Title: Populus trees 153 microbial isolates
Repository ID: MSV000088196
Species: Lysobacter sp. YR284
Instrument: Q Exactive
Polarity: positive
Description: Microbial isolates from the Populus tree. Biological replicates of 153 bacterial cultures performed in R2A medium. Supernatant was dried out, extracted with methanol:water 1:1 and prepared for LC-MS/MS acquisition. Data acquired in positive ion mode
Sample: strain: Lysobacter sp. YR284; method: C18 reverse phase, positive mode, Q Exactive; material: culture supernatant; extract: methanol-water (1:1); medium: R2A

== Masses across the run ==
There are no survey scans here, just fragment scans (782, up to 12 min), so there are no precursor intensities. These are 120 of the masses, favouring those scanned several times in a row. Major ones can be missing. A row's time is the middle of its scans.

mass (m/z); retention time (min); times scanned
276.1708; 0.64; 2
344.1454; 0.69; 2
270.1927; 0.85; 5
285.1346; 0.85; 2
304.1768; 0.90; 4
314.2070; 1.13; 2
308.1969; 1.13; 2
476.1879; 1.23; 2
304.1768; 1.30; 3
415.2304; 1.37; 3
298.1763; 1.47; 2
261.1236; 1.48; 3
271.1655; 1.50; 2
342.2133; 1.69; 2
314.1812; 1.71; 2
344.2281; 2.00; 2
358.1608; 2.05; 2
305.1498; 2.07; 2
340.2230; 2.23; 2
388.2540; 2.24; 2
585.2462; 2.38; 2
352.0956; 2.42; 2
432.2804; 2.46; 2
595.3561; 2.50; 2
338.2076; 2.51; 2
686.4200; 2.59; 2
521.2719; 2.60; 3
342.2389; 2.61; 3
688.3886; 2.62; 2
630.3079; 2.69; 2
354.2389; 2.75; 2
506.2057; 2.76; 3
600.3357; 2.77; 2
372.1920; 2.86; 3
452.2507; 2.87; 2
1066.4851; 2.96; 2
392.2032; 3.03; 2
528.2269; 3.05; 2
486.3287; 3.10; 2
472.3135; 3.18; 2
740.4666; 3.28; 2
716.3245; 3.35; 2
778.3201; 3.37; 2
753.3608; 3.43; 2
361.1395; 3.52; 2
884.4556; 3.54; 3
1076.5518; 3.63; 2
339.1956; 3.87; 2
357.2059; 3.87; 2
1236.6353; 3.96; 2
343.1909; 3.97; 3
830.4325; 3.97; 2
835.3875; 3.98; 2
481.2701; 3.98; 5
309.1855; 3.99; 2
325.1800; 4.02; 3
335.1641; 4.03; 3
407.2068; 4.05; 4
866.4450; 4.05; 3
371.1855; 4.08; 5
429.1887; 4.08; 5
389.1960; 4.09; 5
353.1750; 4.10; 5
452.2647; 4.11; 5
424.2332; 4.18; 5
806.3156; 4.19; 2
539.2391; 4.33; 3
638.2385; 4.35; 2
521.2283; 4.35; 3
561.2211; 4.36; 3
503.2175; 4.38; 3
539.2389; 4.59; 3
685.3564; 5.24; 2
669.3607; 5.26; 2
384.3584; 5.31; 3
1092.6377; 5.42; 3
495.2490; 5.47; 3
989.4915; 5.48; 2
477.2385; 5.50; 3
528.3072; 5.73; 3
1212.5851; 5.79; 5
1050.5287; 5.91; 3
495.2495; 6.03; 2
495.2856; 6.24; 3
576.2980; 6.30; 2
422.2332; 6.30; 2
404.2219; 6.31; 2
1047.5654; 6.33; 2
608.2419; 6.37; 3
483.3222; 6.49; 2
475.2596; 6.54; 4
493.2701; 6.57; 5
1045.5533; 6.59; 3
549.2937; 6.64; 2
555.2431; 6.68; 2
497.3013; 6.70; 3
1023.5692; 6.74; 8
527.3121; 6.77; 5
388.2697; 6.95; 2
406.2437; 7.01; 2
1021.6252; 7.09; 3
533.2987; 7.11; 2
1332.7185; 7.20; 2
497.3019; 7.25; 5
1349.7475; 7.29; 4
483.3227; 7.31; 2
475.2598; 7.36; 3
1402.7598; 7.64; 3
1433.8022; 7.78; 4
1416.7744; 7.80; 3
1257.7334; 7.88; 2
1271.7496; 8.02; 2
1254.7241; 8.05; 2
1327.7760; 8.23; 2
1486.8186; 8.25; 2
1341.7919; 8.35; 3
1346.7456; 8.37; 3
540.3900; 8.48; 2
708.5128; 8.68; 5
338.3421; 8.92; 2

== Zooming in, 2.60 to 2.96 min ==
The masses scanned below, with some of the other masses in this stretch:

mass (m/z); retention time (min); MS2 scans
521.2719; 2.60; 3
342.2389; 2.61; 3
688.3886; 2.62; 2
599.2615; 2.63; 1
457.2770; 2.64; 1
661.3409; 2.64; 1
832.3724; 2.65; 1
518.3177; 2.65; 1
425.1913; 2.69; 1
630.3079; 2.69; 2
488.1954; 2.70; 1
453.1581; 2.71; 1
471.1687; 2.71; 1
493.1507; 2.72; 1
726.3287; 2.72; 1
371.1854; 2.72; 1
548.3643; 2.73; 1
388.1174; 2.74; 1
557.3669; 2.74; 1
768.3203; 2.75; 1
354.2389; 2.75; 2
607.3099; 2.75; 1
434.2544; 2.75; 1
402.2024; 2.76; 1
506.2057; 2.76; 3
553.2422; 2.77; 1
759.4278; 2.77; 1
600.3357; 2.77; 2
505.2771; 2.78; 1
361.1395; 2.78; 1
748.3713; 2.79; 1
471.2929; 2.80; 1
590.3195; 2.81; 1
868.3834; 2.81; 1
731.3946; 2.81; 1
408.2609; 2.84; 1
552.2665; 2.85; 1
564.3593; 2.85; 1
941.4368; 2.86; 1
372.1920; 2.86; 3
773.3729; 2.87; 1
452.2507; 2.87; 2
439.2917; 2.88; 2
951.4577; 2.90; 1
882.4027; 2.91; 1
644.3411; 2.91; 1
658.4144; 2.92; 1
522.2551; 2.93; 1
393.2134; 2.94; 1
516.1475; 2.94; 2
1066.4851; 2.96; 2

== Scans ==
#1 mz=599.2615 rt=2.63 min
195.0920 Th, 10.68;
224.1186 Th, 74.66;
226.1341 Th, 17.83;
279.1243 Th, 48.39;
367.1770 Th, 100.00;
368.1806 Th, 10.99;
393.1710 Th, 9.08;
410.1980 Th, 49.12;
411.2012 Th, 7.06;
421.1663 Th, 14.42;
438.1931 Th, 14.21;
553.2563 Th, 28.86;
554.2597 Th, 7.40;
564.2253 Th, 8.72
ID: Ion C32H35N6O6+, likely [M+H]+ of C32H34N6O6; structure open.
Peak formulas, by exact mass:
- m/z 195.0920 C13H11N2+
- m/z 224.1186 C14H14N3+
- m/z 226.1341 C14H16N3+
- m/z 279.1243 C16H15N4O+
- m/z 367.1770 C20H23N4O3+
- m/z 553.2563 C31H33N6O4+
- m/z 564.2253 C32H30N5O5+

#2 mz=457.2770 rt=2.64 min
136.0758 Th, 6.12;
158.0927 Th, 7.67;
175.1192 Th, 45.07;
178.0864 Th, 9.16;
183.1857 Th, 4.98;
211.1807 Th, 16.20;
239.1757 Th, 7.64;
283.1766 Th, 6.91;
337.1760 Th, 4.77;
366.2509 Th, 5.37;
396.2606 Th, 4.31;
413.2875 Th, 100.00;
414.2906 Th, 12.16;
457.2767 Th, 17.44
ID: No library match. Tentative formulas, best first: C20H37N6O6+ 0.25. Precursor loses CO2 to 413.2875. Small ions: 158.0927 C6H12N3O2+, 136.0758 C8H10NO+.

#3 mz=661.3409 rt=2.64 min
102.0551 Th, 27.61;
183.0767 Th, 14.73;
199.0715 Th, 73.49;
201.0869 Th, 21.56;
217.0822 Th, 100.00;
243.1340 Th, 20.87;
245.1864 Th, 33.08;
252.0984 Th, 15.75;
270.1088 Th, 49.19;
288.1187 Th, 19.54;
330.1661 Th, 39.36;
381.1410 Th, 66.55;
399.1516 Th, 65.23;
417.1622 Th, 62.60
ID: Ion formula probably C28H49N6O12+.
Peak formulas, by exact mass:
- m/z 102.0551 C4H8NO2+
- m/z 183.0767 C8H11N2O3+
- m/z 199.0715 C8H11N2O4+
- m/z 201.0869 C8H13N2O4+
- m/z 217.0822 C8H13N2O5+
- m/z 243.1340 C11H19N2O4+
- m/z 245.1864 C12H25N2O3+
- m/z 252.0984 C11H14N3O4+
- m/z 270.1088 C11H16N3O5+
- m/z 288.1187 C11H18N3O6+
- m/z 330.1661 C14H24N3O6+
- m/z 417.1622 C16H25N4O9+

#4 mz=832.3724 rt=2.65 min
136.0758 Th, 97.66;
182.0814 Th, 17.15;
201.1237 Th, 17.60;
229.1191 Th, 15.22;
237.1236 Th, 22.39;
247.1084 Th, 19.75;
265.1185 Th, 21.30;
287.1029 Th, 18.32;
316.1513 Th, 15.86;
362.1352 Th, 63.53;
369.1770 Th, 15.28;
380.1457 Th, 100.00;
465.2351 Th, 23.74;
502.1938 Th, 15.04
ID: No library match. No formula scored well. Small ions: 136.0758 C8H10NO+.

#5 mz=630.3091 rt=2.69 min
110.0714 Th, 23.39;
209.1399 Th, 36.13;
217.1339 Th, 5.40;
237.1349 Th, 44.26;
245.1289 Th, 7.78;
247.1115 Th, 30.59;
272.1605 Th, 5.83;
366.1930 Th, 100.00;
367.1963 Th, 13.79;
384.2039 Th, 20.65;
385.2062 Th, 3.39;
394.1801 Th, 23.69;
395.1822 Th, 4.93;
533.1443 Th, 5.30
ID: Ion C30H44N7O6S+, likely [M+H]+ of C30H43N7O6S; structure open.
Candidates for C30H43N7O6S [M+H]+, with the chance of each:
- CSCCC(NC(=O)C1CCCN1C(=O)C(Cc1ccccc1)NC(=O)C(NC(=O)C(N)Cc1cnc[nH]1)C(C)C)C(=O)O (in silico) (17%)
- something else (83%)
Peak formulas, by exact mass:
- m/z 110.0714 C5H8N3+
- m/z 209.1399 C10H17N4O+
- m/z 217.1339 C13H17N2O+
- m/z 237.1349 C11H17N4O2+
- m/z 245.1289 C14H17N2O2+
- m/z 272.1605 C12H22N3O4+

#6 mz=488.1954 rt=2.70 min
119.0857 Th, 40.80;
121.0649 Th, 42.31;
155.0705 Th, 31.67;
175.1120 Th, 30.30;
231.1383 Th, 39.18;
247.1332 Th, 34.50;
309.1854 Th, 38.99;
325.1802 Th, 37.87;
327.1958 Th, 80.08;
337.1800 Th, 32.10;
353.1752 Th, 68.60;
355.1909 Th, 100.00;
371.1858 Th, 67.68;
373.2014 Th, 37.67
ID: Ion C22H34NO9S+, likely [M+NH4]+ of C22H30O9S; structure open. Another ion of the same compound would help confirm this.
Peak formulas, by exact mass:
- m/z 119.0857 C9H11+
- m/z 121.0649 C8H9O+
- m/z 155.0705 C8H11O3+
- m/z 175.1120 C12H15O+
- m/z 231.1383 C15H19O2+
- m/z 247.1332 C15H19O3+
- m/z 309.1854 C21H25O2+
- m/z 325.1802 C21H25O3+
- m/z 327.1958 C21H27O3+

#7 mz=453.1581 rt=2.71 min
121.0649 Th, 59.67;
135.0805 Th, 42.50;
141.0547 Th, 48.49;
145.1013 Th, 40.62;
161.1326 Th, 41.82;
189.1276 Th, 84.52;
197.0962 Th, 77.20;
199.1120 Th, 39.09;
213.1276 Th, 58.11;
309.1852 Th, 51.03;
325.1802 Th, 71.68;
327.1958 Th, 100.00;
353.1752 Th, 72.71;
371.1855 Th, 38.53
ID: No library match. Tentative formulas, best first: C22H29O8S+ 0.79. If C22H29O8S+: peaks explained: 371.1855 C22H27O5+, 353.1752 C22H25O4+, 327.1958 C21H27O3+, 325.1802 C21H25O3+, 309.1852 C21H25O2+, 213.1276 C15H17O+, 199.1120 C14H15O+, 197.0962 C14H13O+, 189.1276 C13H17O+, 161.1326 C12H17+, 145.1013 C11H13+, 141.0547 C7H9O3+, 135.0805 C9H11O+, 121.0649 C8H9O+.

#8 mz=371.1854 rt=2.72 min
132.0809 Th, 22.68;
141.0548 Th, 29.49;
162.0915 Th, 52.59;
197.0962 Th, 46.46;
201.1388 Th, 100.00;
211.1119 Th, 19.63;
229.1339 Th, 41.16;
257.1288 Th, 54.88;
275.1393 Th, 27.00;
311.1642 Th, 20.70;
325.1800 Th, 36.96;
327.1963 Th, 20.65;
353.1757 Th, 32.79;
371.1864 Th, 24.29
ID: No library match. No formula scored well. Precursor loses H2O to 353.1757, CO2 to 327.1963, CH2O2 to 325.1800, C2H4O2 to 311.1642. Small ions: 141.0548 C7H9O3+, 132.0809 C9H10N+.

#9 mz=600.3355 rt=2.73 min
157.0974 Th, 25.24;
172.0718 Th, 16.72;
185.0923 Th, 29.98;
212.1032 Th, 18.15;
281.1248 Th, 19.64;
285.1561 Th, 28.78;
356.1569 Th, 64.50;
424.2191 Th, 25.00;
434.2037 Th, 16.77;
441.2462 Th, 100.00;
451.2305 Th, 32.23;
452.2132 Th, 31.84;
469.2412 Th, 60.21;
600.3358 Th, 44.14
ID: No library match. No formula scored well. Small ions: 172.0718 C6H10N3O3+, 157.0974 C7H13N2O2+.

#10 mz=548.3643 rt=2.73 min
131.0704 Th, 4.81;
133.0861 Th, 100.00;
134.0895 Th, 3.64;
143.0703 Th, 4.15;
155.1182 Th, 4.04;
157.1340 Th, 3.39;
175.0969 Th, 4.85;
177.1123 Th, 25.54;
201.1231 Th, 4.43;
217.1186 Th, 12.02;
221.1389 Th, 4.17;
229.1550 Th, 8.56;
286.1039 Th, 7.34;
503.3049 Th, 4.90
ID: Ion formula probably C24H54NO12+.
Peak formulas, by exact mass:
- m/z 131.0704 C6H11O3+
- m/z 133.0861 C6H13O3+
- m/z 143.0703 C7H11O3+
- m/z 175.0969 C8H15O4+
- m/z 177.1123 C8H17O4+
- m/z 221.1389 C10H21O5+
- m/z 503.3049 C22H47O12+

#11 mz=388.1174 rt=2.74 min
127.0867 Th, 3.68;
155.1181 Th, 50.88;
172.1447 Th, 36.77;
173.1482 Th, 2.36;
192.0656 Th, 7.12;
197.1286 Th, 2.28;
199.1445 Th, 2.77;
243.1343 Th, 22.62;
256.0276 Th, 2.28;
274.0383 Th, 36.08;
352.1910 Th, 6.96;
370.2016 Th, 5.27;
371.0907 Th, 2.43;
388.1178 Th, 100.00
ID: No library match. Tentative formulas, best first: C15H22N3O7S+ 0.84. If C15H22N3O7S+: assigned ions: 371.0907 C15H19N2O7S+, 274.0383 C10H12NO6S+, 256.0276 C10H10NO5S+, 243.1343 C11H19N2O4+, 199.1445 C10H19N2O2+, 197.1286 C10H17N2O2+, 192.0656 C10H10NO3+, 172.1447 C8H18N3O+, 155.1181 C8H15N2O+, 127.0867 C6H11N2O+.

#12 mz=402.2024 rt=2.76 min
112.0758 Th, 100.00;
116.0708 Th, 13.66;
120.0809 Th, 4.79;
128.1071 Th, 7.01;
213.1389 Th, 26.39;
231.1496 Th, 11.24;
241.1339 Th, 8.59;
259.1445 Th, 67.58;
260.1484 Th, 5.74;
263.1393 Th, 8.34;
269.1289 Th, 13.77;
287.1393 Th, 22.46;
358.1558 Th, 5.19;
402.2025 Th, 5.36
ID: Ion C21H28N3O5+, likely [M+H]+ of C21H27N3O5; structure open.
Peak formulas, by exact mass:
- m/z 112.0758 C6H10NO+
- m/z 116.0708 C5H10NO2+
- m/z 120.0809 C8H10N+
- m/z 128.1071 C7H14NO+
- m/z 213.1389 C14H17N2+
- m/z 231.1496 C14H19N2O+
- m/z 241.1339 C15H17N2O+
- m/z 259.1445 C15H19N2O2+
- m/z 263.1393 C14H19N2O3+
- m/z 269.1289 C16H17N2O2+
- m/z 287.1393 C16H19N2O3+
- m/z 402.2025 C21H28N3O5+ (precursor)

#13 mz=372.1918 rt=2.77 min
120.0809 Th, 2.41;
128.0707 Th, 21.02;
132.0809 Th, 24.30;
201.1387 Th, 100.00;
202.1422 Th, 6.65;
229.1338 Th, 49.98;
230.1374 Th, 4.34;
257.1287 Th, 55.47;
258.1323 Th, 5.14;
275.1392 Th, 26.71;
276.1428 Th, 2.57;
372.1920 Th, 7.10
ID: Ion C20H26N3O4+, likely [M+H]+ of C20H25N3O4; structure open.
Peak formulas, by exact mass:
- m/z 128.0707 C6H10NO2+
- m/z 132.0809 C9H10N+
- m/z 201.1387 C13H17N2+
- m/z 229.1338 C14H17N2O+
- m/z 257.1287 C15H17N2O2+
- m/z 275.1392 C15H19N2O3+
- m/z 372.1920 C20H26N3O4+ (precursor)

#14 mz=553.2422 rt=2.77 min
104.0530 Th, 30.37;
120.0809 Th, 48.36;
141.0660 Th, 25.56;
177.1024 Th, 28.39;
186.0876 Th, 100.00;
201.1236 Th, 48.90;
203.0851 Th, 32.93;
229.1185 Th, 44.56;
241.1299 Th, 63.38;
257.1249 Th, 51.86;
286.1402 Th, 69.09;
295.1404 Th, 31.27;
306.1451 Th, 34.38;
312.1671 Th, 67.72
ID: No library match. Tentative formulas, best first: C25H38N4O8P+ 0.09. Small ions: 141.0660 C6H9N2O2+, 120.0809 C8H10N+.

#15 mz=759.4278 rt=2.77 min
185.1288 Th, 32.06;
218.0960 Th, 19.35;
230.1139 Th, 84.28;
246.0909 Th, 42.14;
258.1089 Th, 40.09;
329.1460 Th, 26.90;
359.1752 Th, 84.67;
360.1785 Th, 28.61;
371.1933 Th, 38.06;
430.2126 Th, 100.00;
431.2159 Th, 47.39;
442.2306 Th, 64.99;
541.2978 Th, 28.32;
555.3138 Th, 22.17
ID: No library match. No formula scored well.

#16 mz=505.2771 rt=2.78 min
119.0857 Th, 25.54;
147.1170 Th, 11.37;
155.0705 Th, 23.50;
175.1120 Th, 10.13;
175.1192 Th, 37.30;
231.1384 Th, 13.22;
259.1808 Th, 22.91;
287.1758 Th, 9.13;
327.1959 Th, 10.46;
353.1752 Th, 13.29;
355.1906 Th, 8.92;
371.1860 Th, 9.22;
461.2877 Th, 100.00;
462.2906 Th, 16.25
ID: Ion C24H37N6O6+, likely [M+H]+ of C24H36N6O6; structure open.
Peak formulas, by exact mass:
- m/z 119.0857 C9H11+
- m/z 147.1170 C11H15+
- m/z 155.0705 C8H11O3+
- m/z 175.1120 C12H15O+
- m/z 175.1192 C6H15N4O2+
- m/z 231.1384 C15H19O2+
- m/z 259.1808 C16H23N2O+
- m/z 287.1758 C17H23N2O2+
- m/z 461.2877 C23H37N6O4+

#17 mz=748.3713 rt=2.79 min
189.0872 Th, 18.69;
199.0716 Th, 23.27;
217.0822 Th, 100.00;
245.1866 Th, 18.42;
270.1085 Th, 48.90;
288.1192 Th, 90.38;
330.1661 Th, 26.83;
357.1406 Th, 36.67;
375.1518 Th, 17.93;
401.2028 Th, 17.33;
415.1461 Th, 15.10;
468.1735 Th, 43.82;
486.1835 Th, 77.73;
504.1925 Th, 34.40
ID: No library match. No formula scored well.

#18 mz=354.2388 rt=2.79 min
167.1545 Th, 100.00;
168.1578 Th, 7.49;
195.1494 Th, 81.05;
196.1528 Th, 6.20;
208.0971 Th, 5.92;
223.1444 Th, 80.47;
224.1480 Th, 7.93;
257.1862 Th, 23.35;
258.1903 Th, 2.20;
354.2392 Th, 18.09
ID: Ion C18H32N3O4+, likely [M+H]+ of C18H31N3O4; structure open.
Peak formulas, by exact mass:
- m/z 167.1545 C10H19N2+
- m/z 195.1494 C11H19N2O+
- m/z 208.0971 C11H14NO3+
- m/z 223.1444 C12H19N2O2+
- m/z 257.1862 C13H25N2O3+
- m/z 354.2392 C18H32N3O4+ (precursor)

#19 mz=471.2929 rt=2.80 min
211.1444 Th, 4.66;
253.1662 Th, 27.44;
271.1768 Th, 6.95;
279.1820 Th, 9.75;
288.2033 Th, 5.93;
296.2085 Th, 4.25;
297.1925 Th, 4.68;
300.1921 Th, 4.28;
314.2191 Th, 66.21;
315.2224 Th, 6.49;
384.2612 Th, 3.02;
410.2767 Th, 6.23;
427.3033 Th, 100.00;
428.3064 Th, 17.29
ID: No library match. No formula scored well. Precursor loses CO2 to 427.3033.

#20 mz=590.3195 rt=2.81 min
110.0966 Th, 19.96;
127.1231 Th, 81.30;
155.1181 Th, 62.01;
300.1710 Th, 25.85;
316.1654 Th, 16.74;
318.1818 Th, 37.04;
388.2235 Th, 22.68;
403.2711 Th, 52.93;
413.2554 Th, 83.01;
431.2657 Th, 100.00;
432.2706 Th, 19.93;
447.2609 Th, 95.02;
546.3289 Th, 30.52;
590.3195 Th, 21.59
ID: Ion C29H44N5O8+, likely [M+H]+ of C29H43N5O8; structure open.
Peak formulas, by exact mass:
- m/z 110.0966 C7H12N+
- m/z 127.1231 C7H15N2+
- m/z 155.1181 C8H15N2O+
- m/z 300.1710 C17H22N3O2+
- m/z 316.1654 C17H22N3O3+
- m/z 318.1818 C17H24N3O3+
- m/z 388.2235 C21H30N3O4+
- m/z 403.2711 C22H35N4O3+
- m/z 447.2609 C23H35N4O5+
- m/z 546.3289 C28H44N5O6+
- m/z 590.3195 C29H44N5O8+ (precursor)

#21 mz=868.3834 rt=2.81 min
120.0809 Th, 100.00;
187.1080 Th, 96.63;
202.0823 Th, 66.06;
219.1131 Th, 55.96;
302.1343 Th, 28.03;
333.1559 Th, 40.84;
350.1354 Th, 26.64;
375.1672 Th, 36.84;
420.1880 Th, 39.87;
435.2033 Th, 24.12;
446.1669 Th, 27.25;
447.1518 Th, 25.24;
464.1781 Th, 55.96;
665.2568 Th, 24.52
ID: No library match. No formula scored well. Small ions: 120.0809 C8H10N+.

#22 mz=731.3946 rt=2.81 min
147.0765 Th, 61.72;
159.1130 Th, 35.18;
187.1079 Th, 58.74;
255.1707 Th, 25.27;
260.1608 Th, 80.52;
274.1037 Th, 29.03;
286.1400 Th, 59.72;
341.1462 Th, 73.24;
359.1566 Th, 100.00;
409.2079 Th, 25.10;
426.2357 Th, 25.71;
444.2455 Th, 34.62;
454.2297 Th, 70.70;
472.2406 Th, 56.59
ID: Ion formula probably C31H55N8O12+.
Peak formulas, by exact mass:
- m/z 147.0765 C5H11N2O3+
- m/z 159.1130 C7H15N2O2+
- m/z 187.1079 C8H15N2O3+
- m/z 255.1707 C13H23N2O3+
- m/z 260.1608 C11H22N3O4+
- m/z 274.1037 C10H16N3O6+
- m/z 286.1400 C12H20N3O5+
- m/z 426.2357 C19H32N5O6+

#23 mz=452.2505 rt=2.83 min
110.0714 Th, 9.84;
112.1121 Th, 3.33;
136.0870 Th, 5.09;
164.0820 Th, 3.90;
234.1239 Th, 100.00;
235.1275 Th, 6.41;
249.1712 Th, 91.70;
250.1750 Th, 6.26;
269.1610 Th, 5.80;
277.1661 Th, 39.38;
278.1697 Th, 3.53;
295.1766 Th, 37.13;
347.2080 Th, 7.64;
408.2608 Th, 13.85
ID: Ion formula probably C21H34N5O6+.
Peak formulas, by exact mass:
- m/z 110.0714 C5H8N3+
- m/z 136.0870 C7H10N3+
- m/z 234.1239 C12H16N3O2+
- m/z 249.1712 C13H21N4O+
- m/z 269.1610 C12H21N4O3+
- m/z 277.1661 C14H21N4O2+
- m/z 295.1766 C14H23N4O3+
- m/z 347.2080 C18H27N4O3+
- m/z 408.2608 C20H34N5O4+

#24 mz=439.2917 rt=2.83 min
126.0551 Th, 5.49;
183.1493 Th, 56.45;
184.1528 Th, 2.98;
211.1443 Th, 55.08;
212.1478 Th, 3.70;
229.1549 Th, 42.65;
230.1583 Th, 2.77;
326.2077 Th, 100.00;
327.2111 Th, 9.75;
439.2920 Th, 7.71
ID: Ion C22H39N4O5+, likely [M+H]+ of C22H38N4O5; structure open. Likely class: Polypeptides.
Candidates for C22H38N4O5 [M+H]+, with the chance of each:
- CC(C)CC(N)C(=O)N1CCCC1C(=O)N1CCCC1C(=O)NC(CC(C)C)C(=O)O (9%)
- CCC(C)C(N)C(=O)N1CCCC1C(=O)N1CCCC1C(=O)NC(CC(C)C)C(=O)O (in silico) (7%)
- CCC(C)C(NC(=O)C1CCCN1C(=O)C1CCCN1C(=O)C(N)CC(C)C)C(=O)O (in silico) (4%)
- CCC(C)C(N)C(=O)N1CCCC1C(=O)N1CCCC1C(=O)NC(C(=O)O)C(C)CC (in silico) (4%)
- something else (76%)
Peak formulas, by exact mass:
- m/z 126.0551 C6H8NO2+
- m/z 183.1493 C10H19N2O+
- m/z 211.1443 C11H19N2O2+
- m/z 229.1549 C11H21N2O3+
- m/z 326.2077 C16H28N3O4+
- m/z 439.2920 C22H39N4O5+ (precursor)

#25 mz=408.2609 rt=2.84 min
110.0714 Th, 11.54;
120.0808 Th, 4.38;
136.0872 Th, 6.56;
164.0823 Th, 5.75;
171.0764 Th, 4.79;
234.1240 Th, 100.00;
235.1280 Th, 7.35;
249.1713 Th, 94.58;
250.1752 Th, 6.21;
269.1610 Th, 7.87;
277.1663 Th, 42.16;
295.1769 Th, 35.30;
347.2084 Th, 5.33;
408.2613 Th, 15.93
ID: Ion C20H34N5O4+, likely [M+H]+ of C20H33N5O4; structure open.
Peak formulas, by exact mass:
- m/z 110.0714 C5H8N3+
- m/z 120.0808 C8H10N+
- m/z 136.0872 C7H10N3+
- m/z 164.0823 C8H10N3O+
- m/z 171.0764 C7H11N2O3+
- m/z 234.1240 C12H16N3O2+
- m/z 249.1713 C13H21N4O+
- m/z 269.1610 C12H21N4O3+
- m/z 277.1663 C14H21N4O2+
- m/z 295.1769 C14H23N4O3+
- m/z 347.2084 C18H27N4O3+
- m/z 408.2613 C20H34N5O4+ (precursor)

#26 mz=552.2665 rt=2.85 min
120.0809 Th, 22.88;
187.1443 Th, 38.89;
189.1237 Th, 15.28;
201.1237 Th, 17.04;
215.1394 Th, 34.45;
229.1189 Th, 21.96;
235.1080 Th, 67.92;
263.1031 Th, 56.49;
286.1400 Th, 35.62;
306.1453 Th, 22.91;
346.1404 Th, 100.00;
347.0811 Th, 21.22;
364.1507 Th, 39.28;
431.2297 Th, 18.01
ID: Ion formula probably C25H38N5O9+.
Peak formulas, by exact mass:
- m/z 120.0809 C8H10N+
- m/z 187.1443 C9H19N2O2+
- m/z 189.1237 C8H17N2O3+
- m/z 201.1237 C9H17N2O3+
- m/z 215.1394 C10H19N2O3+
- m/z 229.1189 C10H17N2O4+
- m/z 235.1080 C12H15N2O3+
- m/z 263.1031 C13H15N2O4+
- m/z 286.1400 C12H20N3O5+
- m/z 306.1453 C15H20N3O4+
- m/z 346.1404 C17H20N3O5+
- m/z 364.1507 C17H22N3O6+
- m/z 431.2297 C22H31N4O5+

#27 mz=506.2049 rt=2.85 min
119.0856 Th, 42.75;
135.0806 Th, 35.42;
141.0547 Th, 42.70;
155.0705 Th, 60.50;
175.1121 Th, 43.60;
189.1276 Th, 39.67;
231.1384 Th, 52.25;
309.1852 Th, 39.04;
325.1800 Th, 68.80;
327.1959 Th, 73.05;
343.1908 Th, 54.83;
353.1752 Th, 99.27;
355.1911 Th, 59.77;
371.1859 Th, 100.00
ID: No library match. No formula scored well. Small ions: 155.0705 C8H11O3+, 141.0547 C7H9O3+, 135.0806 C9H11O+, 119.0856 C9H11+.

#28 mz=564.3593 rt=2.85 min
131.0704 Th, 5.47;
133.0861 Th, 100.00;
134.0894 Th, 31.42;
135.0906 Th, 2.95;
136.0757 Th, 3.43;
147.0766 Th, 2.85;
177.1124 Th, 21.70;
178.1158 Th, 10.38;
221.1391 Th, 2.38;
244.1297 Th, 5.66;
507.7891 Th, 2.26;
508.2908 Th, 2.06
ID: Likely dodecaethylene glycol, OCCOCCOCCOCCOCCOCCOCCOCCOCCOCCOCCOCCO (C24H50O13, [M+NH4]+).
Candidates for C24H50O13 [M+NH4]+, with the chance of each:
- dodecaethylene glycol, OCCOCCOCCOCCOCCOCCOCCOCCOCCOCCOCCOCCO (88%)
- something else (12%)
Peak formulas, by exact mass:
- m/z 131.0704 C6H11O3+
- m/z 133.0861 C6H13O3+
- m/z 177.1124 C8H17O4+

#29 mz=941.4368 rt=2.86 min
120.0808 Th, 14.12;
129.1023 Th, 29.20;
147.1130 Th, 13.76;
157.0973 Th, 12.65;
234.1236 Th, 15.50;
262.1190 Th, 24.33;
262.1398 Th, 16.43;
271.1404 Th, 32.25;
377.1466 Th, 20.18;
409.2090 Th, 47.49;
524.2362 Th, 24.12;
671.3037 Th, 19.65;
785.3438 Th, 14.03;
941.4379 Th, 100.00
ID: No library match. No formula scored well. Small ions: 157.0973 C7H13N2O2+, 147.1130 C6H15N2O2+, 129.1023 C6H13N2O+, 120.0808 C8H10N+.

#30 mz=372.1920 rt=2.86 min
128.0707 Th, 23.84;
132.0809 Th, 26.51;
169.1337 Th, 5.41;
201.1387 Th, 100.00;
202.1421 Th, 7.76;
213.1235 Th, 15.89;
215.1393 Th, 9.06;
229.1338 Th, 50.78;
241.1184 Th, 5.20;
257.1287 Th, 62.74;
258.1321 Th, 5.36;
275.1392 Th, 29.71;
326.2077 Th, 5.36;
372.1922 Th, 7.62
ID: Ion C20H26N3O4+, likely [M+H]+ of C20H25N3O4; structure open.
Peak formulas, by exact mass:
- m/z 128.0707 C6H10NO2+
- m/z 132.0809 C9H10N+
- m/z 169.1337 C9H17N2O+
- m/z 201.1387 C13H17N2+
- m/z 213.1235 C10H17N2O3+
- m/z 215.1393 C10H19N2O3+
- m/z 229.1338 C14H17N2O+
- m/z 241.1184 C11H17N2O4+
- m/z 257.1287 C15H17N2O2+
- m/z 275.1392 C15H19N2O3+
- m/z 372.1922 C20H26N3O4+ (precursor)

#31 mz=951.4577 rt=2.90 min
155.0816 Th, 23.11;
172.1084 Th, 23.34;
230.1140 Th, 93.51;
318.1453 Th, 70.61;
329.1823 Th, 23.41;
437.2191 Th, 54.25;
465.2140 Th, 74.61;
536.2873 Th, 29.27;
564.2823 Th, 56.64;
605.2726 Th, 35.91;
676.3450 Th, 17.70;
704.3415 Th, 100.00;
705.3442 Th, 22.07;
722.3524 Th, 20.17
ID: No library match. No formula scored well. Small ions: 172.1084 C7H14N3O2+, 155.0816 C7H11N2O2+.

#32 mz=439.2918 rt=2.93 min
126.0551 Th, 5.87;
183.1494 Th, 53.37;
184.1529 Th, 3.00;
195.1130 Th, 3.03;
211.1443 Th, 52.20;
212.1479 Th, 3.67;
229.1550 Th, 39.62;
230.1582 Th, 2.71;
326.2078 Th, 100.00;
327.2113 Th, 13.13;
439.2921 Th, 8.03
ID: Ion C22H39N4O5+, likely [M+H]+ of C22H38N4O5; structure open. Likely class: Polypeptides.
Candidates for C22H38N4O5 [M+H]+, with the chance of each:
- CC(C)CC(N)C(=O)N1CCCC1C(=O)N1CCCC1C(=O)NC(CC(C)C)C(=O)O (9%)
- CCC(C)C(N)C(=O)N1CCCC1C(=O)N1CCCC1C(=O)NC(CC(C)C)C(=O)O (in silico) (7%)
- CCC(C)C(NC(=O)C1CCCN1C(=O)C1CCCN1C(=O)C(N)CC(C)C)C(=O)O (in silico) (4%)
- CCC(C)C(N)C(=O)N1CCCC1C(=O)N1CCCC1C(=O)NC(C(=O)O)C(C)CC (in silico) (4%)
- something else (76%)
Peak formulas, by exact mass:
- m/z 126.0551 C6H8NO2+
- m/z 183.1494 C10H19N2O+
- m/z 211.1443 C11H19N2O2+
- m/z 229.1550 C11H21N2O3+
- m/z 326.2078 C16H28N3O4+
- m/z 439.2921 C22H39N4O5+ (precursor)

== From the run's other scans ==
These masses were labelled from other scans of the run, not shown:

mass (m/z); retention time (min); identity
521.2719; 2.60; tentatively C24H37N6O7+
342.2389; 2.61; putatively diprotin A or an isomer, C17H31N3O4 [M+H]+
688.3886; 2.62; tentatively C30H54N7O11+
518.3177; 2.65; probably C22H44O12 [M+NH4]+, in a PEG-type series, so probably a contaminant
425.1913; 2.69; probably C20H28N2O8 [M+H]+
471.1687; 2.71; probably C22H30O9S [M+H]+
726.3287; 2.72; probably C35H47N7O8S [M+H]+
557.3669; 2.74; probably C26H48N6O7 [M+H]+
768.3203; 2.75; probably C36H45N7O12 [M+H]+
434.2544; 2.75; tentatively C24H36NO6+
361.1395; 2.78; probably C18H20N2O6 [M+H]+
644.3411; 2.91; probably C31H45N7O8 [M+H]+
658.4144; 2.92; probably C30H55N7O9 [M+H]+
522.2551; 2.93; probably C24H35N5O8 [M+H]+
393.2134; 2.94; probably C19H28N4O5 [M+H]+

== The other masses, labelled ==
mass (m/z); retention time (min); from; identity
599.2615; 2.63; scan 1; probably C32H34N6O6 [M+H]+
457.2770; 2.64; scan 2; no label
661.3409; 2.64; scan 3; tentatively C28H49N6O12+
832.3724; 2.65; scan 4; no label
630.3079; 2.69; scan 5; probably C30H43N7O6S [M+H]+
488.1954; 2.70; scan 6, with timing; probably [M+NH4]+ of the molecule that gives 471.1687 (C22H30O9S)
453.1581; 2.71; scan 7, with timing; probably [M+H-H2O]+ of the molecule that gives 471.1687 (C22H30O9S)
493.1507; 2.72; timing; probably [M+Na]+ of the molecule that gives 471.1687 (C22H30O9S)
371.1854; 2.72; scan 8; no label
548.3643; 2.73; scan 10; tentatively C24H54NO12+
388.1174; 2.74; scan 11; no label
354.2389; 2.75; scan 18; probably C18H31N3O4 [M+H]+
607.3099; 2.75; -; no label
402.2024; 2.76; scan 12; probably C21H27N3O5 [M+H]+
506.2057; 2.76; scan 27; no label
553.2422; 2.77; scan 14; no label
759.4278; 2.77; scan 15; no label
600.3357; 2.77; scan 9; no label
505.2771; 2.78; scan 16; probably C24H36N6O6 [M+H]+
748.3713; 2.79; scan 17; no label
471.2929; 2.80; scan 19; no label
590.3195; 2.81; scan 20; probably C29H43N5O8 [M+H]+
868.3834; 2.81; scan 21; no label
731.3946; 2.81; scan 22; tentatively C31H55N8O12+
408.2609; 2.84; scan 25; probably C20H33N5O4 [M+H]+
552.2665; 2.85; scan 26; tentatively C25H38N5O9+
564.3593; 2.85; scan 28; likely dodecaethylene glycol, C24H50O13 [M+NH4]+, usually a lab contaminant
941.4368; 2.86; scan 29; no label
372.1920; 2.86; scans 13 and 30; probably C20H25N3O4 [M+H]+
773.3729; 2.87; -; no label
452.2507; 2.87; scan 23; tentatively C21H34N5O6+
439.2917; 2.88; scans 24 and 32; probably C22H38N4O5 [M+H]+
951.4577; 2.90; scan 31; no label
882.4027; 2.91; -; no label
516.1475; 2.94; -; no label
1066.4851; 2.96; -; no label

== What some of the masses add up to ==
- At 2.71 min, 4 masses probably come from one molecule, C22H30O9S: 471.1687 [M+H]+, 493.1507 [M+Na]+, 488.1954 [M+NH4]+ and 453.1581 [M+H-H2O]+.